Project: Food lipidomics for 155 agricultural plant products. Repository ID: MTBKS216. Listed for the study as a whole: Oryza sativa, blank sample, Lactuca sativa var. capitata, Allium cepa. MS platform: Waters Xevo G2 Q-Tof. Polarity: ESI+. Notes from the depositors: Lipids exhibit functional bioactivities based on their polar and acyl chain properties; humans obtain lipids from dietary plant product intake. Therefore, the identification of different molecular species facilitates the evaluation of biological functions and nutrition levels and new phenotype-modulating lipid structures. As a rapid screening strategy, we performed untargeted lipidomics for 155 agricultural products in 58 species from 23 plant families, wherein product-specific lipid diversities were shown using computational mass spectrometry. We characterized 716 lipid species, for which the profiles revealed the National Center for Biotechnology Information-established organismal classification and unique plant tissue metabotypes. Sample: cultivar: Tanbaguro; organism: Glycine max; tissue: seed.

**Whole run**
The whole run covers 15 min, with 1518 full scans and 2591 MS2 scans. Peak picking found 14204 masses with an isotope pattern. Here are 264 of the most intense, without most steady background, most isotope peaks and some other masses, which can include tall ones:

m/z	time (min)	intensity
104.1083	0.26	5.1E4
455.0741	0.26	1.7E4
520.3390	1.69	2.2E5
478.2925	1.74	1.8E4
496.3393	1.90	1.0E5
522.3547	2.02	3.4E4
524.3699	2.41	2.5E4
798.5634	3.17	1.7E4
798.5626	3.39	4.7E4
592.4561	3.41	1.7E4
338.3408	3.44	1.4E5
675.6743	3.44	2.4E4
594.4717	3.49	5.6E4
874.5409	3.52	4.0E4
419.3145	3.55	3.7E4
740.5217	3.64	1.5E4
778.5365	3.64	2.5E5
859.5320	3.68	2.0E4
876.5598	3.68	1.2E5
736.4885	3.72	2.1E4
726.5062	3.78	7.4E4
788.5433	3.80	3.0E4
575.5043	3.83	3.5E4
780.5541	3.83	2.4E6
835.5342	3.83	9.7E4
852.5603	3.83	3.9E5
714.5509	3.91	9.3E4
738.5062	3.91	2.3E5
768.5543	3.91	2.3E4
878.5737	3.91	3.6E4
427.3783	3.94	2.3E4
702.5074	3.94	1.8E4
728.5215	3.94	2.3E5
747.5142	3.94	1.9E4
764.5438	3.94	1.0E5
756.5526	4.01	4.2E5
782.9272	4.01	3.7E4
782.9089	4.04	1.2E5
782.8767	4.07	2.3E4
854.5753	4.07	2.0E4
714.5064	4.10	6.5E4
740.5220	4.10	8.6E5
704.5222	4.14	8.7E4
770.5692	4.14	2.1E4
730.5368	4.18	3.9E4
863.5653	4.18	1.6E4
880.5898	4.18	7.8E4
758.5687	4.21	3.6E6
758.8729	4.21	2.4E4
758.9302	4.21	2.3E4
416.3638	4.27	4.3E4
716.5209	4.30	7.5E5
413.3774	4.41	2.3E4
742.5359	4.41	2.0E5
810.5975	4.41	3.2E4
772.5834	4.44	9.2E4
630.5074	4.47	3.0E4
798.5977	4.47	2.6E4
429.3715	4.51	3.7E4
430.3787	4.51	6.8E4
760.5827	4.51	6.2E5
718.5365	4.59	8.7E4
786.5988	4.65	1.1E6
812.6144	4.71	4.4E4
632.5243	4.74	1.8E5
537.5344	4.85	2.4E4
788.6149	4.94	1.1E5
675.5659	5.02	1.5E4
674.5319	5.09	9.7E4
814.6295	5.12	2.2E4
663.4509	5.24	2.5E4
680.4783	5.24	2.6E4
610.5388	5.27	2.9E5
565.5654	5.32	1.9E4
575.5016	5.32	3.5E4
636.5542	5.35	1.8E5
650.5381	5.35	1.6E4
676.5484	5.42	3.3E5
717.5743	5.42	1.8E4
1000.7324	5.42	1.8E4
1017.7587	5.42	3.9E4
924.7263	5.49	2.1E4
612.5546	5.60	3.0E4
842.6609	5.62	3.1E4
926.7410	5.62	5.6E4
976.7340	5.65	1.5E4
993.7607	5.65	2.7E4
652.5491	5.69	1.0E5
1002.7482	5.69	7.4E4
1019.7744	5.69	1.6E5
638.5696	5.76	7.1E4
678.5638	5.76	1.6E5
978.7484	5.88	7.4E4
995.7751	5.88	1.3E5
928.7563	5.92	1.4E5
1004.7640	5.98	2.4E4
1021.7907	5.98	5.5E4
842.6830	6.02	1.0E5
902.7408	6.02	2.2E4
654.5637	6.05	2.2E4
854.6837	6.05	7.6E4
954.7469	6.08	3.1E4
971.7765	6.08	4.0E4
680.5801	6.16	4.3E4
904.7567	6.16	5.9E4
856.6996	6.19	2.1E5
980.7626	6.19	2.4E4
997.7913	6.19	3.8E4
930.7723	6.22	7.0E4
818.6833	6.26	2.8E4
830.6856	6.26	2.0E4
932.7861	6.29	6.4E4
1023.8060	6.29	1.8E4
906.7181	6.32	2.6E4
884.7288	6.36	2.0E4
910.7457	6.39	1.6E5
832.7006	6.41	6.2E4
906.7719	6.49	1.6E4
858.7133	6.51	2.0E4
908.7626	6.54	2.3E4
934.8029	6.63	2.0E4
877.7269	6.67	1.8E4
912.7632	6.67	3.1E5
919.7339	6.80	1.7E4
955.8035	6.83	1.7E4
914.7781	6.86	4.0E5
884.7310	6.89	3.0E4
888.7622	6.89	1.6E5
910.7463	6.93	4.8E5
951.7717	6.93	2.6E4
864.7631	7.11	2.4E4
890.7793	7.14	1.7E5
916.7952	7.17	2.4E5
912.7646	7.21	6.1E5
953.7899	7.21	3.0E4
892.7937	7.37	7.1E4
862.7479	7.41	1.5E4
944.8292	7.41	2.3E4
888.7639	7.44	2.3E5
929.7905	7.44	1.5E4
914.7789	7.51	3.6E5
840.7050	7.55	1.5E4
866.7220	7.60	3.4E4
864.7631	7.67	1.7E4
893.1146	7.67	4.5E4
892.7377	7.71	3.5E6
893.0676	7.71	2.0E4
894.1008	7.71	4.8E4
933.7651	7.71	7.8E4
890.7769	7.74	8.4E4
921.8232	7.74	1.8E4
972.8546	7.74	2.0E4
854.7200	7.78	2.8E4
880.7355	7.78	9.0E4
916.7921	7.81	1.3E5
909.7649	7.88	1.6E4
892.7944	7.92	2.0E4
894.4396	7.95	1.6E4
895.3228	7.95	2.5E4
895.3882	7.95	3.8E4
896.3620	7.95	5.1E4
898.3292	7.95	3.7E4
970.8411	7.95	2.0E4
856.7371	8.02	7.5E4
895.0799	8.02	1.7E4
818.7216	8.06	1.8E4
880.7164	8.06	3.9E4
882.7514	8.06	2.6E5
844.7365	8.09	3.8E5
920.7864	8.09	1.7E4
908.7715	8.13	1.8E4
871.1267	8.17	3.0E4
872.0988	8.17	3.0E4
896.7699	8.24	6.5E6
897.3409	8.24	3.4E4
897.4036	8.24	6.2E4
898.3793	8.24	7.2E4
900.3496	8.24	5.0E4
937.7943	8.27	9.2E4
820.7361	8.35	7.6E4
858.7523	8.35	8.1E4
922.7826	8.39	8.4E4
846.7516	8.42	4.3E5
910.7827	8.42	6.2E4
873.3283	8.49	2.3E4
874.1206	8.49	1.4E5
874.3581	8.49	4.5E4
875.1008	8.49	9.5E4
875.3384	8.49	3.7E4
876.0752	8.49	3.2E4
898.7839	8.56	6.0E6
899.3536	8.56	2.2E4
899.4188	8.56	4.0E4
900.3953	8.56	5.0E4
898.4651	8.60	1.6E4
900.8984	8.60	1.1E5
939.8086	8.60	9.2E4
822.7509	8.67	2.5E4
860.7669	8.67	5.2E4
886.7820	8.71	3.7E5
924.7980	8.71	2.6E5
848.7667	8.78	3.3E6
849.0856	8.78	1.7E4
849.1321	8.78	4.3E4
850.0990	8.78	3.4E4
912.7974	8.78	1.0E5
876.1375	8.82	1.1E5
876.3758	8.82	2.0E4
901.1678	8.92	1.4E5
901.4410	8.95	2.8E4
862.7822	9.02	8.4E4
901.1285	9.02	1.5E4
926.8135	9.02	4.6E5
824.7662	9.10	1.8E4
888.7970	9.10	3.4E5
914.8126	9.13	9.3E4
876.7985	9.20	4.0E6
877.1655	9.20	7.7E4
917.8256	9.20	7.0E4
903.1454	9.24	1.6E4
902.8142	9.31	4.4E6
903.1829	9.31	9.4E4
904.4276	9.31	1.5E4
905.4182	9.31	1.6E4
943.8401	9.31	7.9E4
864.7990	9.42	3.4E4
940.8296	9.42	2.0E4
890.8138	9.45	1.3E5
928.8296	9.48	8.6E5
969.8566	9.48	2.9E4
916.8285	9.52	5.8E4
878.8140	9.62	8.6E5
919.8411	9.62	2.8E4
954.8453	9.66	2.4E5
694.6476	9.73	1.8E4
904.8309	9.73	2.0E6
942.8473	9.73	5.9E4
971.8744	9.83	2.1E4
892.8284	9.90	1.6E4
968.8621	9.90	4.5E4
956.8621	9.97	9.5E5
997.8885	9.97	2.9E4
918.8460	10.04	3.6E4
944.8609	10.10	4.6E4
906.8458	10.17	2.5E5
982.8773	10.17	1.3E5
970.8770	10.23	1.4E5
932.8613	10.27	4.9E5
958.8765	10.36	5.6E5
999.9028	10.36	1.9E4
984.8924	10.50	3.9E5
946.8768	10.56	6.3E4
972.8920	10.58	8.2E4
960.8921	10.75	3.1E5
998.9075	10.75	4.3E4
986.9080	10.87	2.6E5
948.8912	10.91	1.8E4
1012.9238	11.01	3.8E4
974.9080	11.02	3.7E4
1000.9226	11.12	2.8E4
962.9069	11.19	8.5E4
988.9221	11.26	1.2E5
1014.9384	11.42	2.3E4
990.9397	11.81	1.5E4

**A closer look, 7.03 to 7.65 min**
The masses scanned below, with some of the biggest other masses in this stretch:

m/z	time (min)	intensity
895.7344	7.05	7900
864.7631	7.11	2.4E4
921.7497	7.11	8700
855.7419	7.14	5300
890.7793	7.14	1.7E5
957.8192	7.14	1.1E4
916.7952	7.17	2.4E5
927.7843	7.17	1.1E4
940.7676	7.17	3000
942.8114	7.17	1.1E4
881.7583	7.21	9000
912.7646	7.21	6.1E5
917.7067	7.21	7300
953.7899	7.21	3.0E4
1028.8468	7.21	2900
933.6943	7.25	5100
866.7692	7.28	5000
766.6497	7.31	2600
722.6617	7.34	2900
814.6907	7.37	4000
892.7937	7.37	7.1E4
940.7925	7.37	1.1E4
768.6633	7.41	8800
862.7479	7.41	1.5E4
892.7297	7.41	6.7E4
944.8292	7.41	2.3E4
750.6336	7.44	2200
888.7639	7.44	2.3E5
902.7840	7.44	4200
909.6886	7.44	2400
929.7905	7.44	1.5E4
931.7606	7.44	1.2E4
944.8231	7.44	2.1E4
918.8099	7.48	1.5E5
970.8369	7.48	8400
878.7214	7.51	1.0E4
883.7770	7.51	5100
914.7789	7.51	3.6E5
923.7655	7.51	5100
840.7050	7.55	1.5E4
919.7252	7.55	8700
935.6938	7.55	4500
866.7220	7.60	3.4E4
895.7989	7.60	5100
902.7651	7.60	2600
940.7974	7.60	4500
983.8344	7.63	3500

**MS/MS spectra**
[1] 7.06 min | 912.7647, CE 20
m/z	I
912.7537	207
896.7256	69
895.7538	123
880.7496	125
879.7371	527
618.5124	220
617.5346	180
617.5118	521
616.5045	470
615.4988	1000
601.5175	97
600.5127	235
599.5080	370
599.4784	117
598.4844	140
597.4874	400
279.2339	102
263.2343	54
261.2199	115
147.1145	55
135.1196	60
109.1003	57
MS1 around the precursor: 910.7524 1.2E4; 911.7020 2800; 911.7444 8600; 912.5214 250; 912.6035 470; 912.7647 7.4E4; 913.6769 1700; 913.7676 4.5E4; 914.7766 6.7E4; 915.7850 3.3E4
Composition C57H102NO7+; not identified further. A better scan would help confirm this. (p = 0.95)

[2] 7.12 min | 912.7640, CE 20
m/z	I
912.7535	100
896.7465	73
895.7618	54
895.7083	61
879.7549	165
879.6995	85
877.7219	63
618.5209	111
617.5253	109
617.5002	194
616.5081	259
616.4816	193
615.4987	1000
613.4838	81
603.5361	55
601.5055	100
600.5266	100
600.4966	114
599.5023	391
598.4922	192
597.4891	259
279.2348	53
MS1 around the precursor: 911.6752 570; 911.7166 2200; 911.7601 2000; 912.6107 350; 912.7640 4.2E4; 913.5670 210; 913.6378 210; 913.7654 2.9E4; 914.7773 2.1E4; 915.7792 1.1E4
Ion formula probably C55H103NNaO7+. Another ion of the same compound would help confirm this. (p = 0.89)

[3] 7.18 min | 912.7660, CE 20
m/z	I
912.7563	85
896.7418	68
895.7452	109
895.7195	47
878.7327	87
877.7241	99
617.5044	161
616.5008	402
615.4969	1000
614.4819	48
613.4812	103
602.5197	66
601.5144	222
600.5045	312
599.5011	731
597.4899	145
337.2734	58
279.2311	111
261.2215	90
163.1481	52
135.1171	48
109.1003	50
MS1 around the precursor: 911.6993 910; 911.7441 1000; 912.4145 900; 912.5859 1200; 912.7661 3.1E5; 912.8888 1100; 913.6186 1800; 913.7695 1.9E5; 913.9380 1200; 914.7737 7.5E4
Neutral losses: NH3 to 895.7452. Assigned ions: 615.4969 C39H67O5+, 599.5011 C39H67O4+, 597.4899 C39H65O4+. Ion formula probably C57H102NO7+.

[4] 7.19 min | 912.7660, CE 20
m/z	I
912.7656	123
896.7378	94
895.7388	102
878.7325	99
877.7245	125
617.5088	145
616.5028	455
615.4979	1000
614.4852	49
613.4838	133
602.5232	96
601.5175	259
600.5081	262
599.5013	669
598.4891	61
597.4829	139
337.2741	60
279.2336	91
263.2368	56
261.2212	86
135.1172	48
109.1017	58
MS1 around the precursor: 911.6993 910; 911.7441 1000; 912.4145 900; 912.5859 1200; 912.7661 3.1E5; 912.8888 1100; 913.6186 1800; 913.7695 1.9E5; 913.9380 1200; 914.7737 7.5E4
Neutral losses: NH3 to 895.7388. Assigned ions: 895.7388 C57H99O7+, 877.7245 C57H97O6+, 615.4979 C39H67O5+, 613.4838 C39H65O5+, 601.5175 C39H69O4+, 599.5013 C39H67O4+. Ion formula probably C57H102NO7+.

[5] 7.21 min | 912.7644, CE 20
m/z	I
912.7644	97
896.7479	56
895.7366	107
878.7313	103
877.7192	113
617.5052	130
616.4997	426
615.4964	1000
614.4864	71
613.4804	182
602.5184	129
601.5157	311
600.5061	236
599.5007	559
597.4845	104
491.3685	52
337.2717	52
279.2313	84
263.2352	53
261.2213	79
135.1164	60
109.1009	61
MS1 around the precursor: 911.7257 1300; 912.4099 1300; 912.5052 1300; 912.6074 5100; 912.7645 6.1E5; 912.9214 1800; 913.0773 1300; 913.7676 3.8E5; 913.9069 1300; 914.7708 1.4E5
Neutral losses: NH3 to 895.7366. Fragment formulas: 615.4964 C39H67O5+, 601.5157 C39H69O4+, 599.5007 C39H67O4+. Ion formula probably C57H102NO7+.

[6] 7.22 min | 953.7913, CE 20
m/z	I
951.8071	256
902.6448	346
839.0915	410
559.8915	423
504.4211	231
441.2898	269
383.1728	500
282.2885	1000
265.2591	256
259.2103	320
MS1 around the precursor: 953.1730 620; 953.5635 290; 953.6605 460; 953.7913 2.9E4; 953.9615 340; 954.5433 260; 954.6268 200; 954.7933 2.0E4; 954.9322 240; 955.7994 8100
Composition C59H105N2O7+; not identified further. Another ion of the same compound would help confirm this.

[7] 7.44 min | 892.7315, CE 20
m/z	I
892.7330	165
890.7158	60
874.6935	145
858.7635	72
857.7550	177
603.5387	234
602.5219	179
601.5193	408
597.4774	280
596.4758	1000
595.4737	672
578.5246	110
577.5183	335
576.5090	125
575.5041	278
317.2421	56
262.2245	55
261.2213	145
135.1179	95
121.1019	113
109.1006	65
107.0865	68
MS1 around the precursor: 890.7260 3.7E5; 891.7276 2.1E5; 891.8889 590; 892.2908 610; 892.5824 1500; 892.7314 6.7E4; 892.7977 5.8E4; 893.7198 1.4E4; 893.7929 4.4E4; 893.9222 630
Composition C57H98NO6+; not identified further. A better scan would help confirm this. (p = 0.96)

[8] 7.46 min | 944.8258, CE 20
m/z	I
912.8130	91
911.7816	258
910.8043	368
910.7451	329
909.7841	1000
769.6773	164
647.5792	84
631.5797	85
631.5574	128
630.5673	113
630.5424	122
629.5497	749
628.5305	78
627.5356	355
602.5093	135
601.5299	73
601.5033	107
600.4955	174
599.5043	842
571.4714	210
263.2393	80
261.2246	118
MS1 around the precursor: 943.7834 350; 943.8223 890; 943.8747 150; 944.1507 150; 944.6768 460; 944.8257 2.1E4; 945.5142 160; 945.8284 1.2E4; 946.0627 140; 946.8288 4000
Ion formula probably C59H110NO7+. A better scan would help confirm this. (p = 0.84)

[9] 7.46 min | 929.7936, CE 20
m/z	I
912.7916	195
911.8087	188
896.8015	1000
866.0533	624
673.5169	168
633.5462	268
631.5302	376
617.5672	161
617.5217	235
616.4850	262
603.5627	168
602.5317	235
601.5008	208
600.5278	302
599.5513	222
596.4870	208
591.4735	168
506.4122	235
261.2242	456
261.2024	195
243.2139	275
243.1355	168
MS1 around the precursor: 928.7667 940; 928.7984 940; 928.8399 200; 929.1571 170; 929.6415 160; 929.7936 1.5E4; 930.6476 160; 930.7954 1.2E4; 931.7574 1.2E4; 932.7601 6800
Assigned product ions: 673.5169 C45H69O4+, 633.5462 C40H73O5+, 631.5302 C40H71O5+, 601.5008 C42H65O2+, 599.5513 C44H71+, 591.4735 C40H63O3+. Ion formula probably C62H105O5+.

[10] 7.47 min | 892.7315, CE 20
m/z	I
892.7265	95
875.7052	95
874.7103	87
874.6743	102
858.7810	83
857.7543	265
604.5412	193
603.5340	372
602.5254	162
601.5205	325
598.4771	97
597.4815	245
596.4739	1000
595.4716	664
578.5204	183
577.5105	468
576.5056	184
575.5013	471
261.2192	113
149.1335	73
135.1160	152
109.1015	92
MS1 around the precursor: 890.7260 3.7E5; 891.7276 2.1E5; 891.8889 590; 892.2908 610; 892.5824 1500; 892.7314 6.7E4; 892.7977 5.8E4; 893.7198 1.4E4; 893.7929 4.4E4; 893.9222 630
Composition C57H98NO6+; not identified further. A better scan would help confirm this.

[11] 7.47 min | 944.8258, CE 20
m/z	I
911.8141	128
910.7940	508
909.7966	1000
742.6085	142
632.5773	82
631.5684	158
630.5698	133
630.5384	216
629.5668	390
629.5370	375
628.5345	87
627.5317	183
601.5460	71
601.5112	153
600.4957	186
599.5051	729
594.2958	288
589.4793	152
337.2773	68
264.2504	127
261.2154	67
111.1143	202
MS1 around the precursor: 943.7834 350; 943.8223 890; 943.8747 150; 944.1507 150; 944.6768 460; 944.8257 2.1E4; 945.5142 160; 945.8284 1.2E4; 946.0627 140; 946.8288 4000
Ion formula probably C59H110NO7+.

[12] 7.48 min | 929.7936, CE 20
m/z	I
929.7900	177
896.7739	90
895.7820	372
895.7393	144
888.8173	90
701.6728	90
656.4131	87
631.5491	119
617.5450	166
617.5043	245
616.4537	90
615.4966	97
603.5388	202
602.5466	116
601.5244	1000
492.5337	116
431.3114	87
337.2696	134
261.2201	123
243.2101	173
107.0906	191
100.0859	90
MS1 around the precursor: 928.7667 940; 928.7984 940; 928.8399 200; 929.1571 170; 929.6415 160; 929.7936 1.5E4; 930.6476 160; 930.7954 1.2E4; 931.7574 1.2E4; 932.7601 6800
Composition C57H105N2O7+; not identified further. Another ion of the same compound would help confirm this. (p = 0.96)

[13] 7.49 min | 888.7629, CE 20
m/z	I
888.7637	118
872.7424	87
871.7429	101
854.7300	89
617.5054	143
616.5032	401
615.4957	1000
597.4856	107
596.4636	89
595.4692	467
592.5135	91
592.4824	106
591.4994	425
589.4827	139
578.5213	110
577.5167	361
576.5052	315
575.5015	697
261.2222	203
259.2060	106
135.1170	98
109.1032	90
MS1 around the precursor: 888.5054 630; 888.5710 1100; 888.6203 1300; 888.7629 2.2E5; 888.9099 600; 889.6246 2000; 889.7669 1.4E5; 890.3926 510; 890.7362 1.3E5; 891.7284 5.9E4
Peaks explained: 615.4957 C39H67O5+, 591.4994 C37H67O5+, 575.5015 C37H67O4+, 261.2222 C18H29O+, 135.1170 C10H15+. C55H98O7, [M+NH4]+: TG 52:4;O or an isomer (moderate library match).

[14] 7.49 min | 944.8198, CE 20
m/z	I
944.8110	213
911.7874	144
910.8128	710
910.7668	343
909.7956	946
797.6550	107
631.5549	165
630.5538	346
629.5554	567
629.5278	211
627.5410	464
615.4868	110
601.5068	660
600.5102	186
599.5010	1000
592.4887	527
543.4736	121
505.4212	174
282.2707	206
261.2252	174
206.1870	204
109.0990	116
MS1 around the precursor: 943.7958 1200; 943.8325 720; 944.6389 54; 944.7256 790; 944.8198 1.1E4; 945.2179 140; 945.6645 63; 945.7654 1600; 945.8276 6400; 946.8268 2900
Ion formula probably C59H110NO7+. A better scan would help confirm this. (p = 0.84)

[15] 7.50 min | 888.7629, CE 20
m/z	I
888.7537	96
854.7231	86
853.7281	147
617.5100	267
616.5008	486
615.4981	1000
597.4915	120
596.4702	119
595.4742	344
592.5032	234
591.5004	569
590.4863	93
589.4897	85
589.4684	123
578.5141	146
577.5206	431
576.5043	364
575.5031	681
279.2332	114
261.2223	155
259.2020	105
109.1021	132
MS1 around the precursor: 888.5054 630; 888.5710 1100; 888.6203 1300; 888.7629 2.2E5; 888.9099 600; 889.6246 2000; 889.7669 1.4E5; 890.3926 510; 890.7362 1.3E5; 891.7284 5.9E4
Neutral losses: H2O + NH3 to 853.7281. Assigned product ions: 615.4981 C39H67O5+, 591.5004 C37H67O5+, 577.5206 C37H69O4+, 575.5031 C37H67O4+. Ion formula probably C55H102NO7+.

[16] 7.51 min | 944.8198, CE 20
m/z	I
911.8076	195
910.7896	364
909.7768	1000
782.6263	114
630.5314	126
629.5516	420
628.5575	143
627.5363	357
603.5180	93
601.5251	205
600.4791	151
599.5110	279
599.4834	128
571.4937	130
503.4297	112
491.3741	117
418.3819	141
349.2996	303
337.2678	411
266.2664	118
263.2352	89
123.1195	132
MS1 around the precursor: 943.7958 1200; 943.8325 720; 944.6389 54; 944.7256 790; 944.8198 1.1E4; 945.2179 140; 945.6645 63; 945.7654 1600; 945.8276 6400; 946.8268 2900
Ion formula probably C59H110NO7+. A better scan would help confirm this. (p = 0.84)

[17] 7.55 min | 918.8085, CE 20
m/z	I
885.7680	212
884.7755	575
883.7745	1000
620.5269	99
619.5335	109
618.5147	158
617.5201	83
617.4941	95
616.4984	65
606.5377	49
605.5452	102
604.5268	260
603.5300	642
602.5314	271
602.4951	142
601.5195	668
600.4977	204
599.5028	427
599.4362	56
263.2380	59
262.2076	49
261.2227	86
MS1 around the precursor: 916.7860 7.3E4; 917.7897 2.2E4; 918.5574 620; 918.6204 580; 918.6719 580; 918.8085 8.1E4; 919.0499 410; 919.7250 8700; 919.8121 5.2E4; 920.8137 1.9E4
Neutral losses: H2O + NH3 to 883.7745. Composition C57H108NO7+; not identified further. (p = 0.96) Likely class: Glycerolipids. A better scan would help confirm this.

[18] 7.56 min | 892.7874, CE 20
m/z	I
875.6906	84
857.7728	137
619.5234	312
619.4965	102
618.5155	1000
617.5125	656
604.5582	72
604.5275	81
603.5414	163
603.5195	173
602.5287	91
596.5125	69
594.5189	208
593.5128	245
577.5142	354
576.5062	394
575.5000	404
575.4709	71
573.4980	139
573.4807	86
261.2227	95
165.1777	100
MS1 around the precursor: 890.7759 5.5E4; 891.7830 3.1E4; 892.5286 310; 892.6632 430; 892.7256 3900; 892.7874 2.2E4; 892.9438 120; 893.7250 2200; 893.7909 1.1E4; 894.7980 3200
Ion formula probably C55H106NO7+. A better scan would help confirm this. Much of the strong signal is not assigned to this ion.

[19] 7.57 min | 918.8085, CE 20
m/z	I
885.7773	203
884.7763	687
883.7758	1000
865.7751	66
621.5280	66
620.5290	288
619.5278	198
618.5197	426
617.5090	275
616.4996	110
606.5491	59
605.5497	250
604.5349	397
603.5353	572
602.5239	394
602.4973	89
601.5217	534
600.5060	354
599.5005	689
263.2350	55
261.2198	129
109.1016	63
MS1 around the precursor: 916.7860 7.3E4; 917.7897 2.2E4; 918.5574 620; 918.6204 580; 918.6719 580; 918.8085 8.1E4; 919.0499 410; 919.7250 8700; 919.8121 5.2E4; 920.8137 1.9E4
Neutral losses: H2O + NH3 to 883.7758. Assigned product ions: 883.7758 C57H103O6+, 603.5353 C39H71O4+, 601.5217 C39H69O4+. C57H108NO7+; most likely C57H104O7 as [M+NH4]+. No structure assigned. (p = 0.97)

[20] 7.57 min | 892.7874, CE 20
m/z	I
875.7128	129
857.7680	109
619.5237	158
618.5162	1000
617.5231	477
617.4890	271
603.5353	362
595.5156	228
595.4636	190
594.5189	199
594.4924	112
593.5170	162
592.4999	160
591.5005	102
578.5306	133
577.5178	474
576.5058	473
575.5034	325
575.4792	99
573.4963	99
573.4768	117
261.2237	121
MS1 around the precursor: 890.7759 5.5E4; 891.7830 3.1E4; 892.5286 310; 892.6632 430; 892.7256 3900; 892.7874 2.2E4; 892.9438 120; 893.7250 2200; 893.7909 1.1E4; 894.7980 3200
Ion formula probably C55H106NO7+. A better scan would help confirm this.

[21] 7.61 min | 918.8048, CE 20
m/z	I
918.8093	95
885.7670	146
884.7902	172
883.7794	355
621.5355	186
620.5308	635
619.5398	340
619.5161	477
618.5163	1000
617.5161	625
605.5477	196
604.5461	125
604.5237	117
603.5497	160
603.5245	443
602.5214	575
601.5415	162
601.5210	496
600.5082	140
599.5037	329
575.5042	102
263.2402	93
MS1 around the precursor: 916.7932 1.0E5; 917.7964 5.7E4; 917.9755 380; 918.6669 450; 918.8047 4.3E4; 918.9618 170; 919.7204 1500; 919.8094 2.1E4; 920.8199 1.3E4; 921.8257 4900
Composition C57H108NO7+; not identified further. (p = 0.96) Likely class: Glycerolipids. A better scan would help confirm this.

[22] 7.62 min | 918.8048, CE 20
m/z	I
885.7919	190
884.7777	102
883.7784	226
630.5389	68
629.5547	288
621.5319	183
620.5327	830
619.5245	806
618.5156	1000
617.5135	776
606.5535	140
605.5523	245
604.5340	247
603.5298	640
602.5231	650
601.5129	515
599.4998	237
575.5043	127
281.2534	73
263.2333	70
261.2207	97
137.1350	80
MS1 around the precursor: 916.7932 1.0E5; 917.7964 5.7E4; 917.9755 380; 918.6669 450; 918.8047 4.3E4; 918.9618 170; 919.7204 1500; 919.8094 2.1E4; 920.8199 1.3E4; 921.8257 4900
Composition C57H108NO7+; not identified further. A better scan would help confirm this.

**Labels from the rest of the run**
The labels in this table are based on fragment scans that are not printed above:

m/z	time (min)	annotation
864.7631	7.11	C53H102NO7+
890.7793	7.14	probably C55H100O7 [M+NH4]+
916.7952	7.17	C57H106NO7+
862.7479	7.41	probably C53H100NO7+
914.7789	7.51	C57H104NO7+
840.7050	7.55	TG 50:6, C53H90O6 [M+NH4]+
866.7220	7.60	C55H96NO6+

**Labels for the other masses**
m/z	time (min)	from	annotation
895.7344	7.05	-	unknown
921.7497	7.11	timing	probably [M+Na]+ of the molecule that gives 916.7952 (C57H102O7)
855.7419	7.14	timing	probably [M+H-H2O]+ of the molecule that gives 890.7793 (C55H100O7)
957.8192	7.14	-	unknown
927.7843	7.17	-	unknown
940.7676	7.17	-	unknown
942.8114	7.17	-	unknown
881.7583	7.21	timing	probably [M+H-H2O]+ of the molecule that gives 916.7952 (C57H102O7)
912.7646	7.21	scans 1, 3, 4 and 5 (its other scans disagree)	probably C57H102NO7+
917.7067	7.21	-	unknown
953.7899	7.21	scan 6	probably C59H105N2O7+
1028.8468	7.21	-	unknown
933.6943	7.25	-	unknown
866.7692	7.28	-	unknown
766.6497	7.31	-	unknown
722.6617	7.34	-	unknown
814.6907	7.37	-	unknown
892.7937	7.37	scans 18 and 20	tentatively C55H106NO7+ (the spectrum may be mixed)
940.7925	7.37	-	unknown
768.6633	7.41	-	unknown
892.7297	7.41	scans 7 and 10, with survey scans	probably an isotope peak of 890.7264, and not the ion that its scan alone suggests
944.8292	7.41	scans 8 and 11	tentatively C59H110NO7+
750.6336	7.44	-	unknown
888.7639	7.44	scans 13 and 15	tentatively TG 52:4;O or an isomer, C55H98O7 [M+NH4]+
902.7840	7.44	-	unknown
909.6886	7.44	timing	probably [M+K]+ of the molecule that gives 888.7639 (tentatively TG 52:4;O or an isomer)
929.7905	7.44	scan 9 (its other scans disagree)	tentatively C62H105O5+
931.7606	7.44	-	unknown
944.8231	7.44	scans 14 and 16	tentatively C59H110NO7+
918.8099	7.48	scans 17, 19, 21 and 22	probably C57H104O7 [M+NH4]+
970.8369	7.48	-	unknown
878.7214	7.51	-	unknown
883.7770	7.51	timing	probably [M+H-H2O]+ of the molecule that gives 918.8099 (C57H104O7)
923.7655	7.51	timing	probably [M+Na]+ of the molecule that gives 918.8099 (C57H104O7)
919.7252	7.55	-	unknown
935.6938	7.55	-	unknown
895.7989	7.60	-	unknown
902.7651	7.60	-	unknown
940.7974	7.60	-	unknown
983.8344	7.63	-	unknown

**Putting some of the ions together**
- At 7.14 min, 2 masses probably come from one molecule, C55H100O7: 890.7793 [M+NH4]+ and 855.7419 [M+H-H2O]+.
- At 7.17 min, 3 masses probably come from one molecule, C57H102O7: 916.7952 [M+NH4]+, 921.7497 [M+Na]+ and 881.7583 [M+H-H2O]+.
- At 7.44 min, 2 masses probably come from one molecule, tentatively TG 52:4;O or an isomer (C55H98O7): 888.7639 [M+NH4]+ and 909.6886 [M+K]+.
- At 7.48 min, 3 masses probably come from one molecule, C57H104O7: 918.8099 [M+NH4]+, 923.7655 [M+Na]+ and 883.7770 [M+H-H2O]+.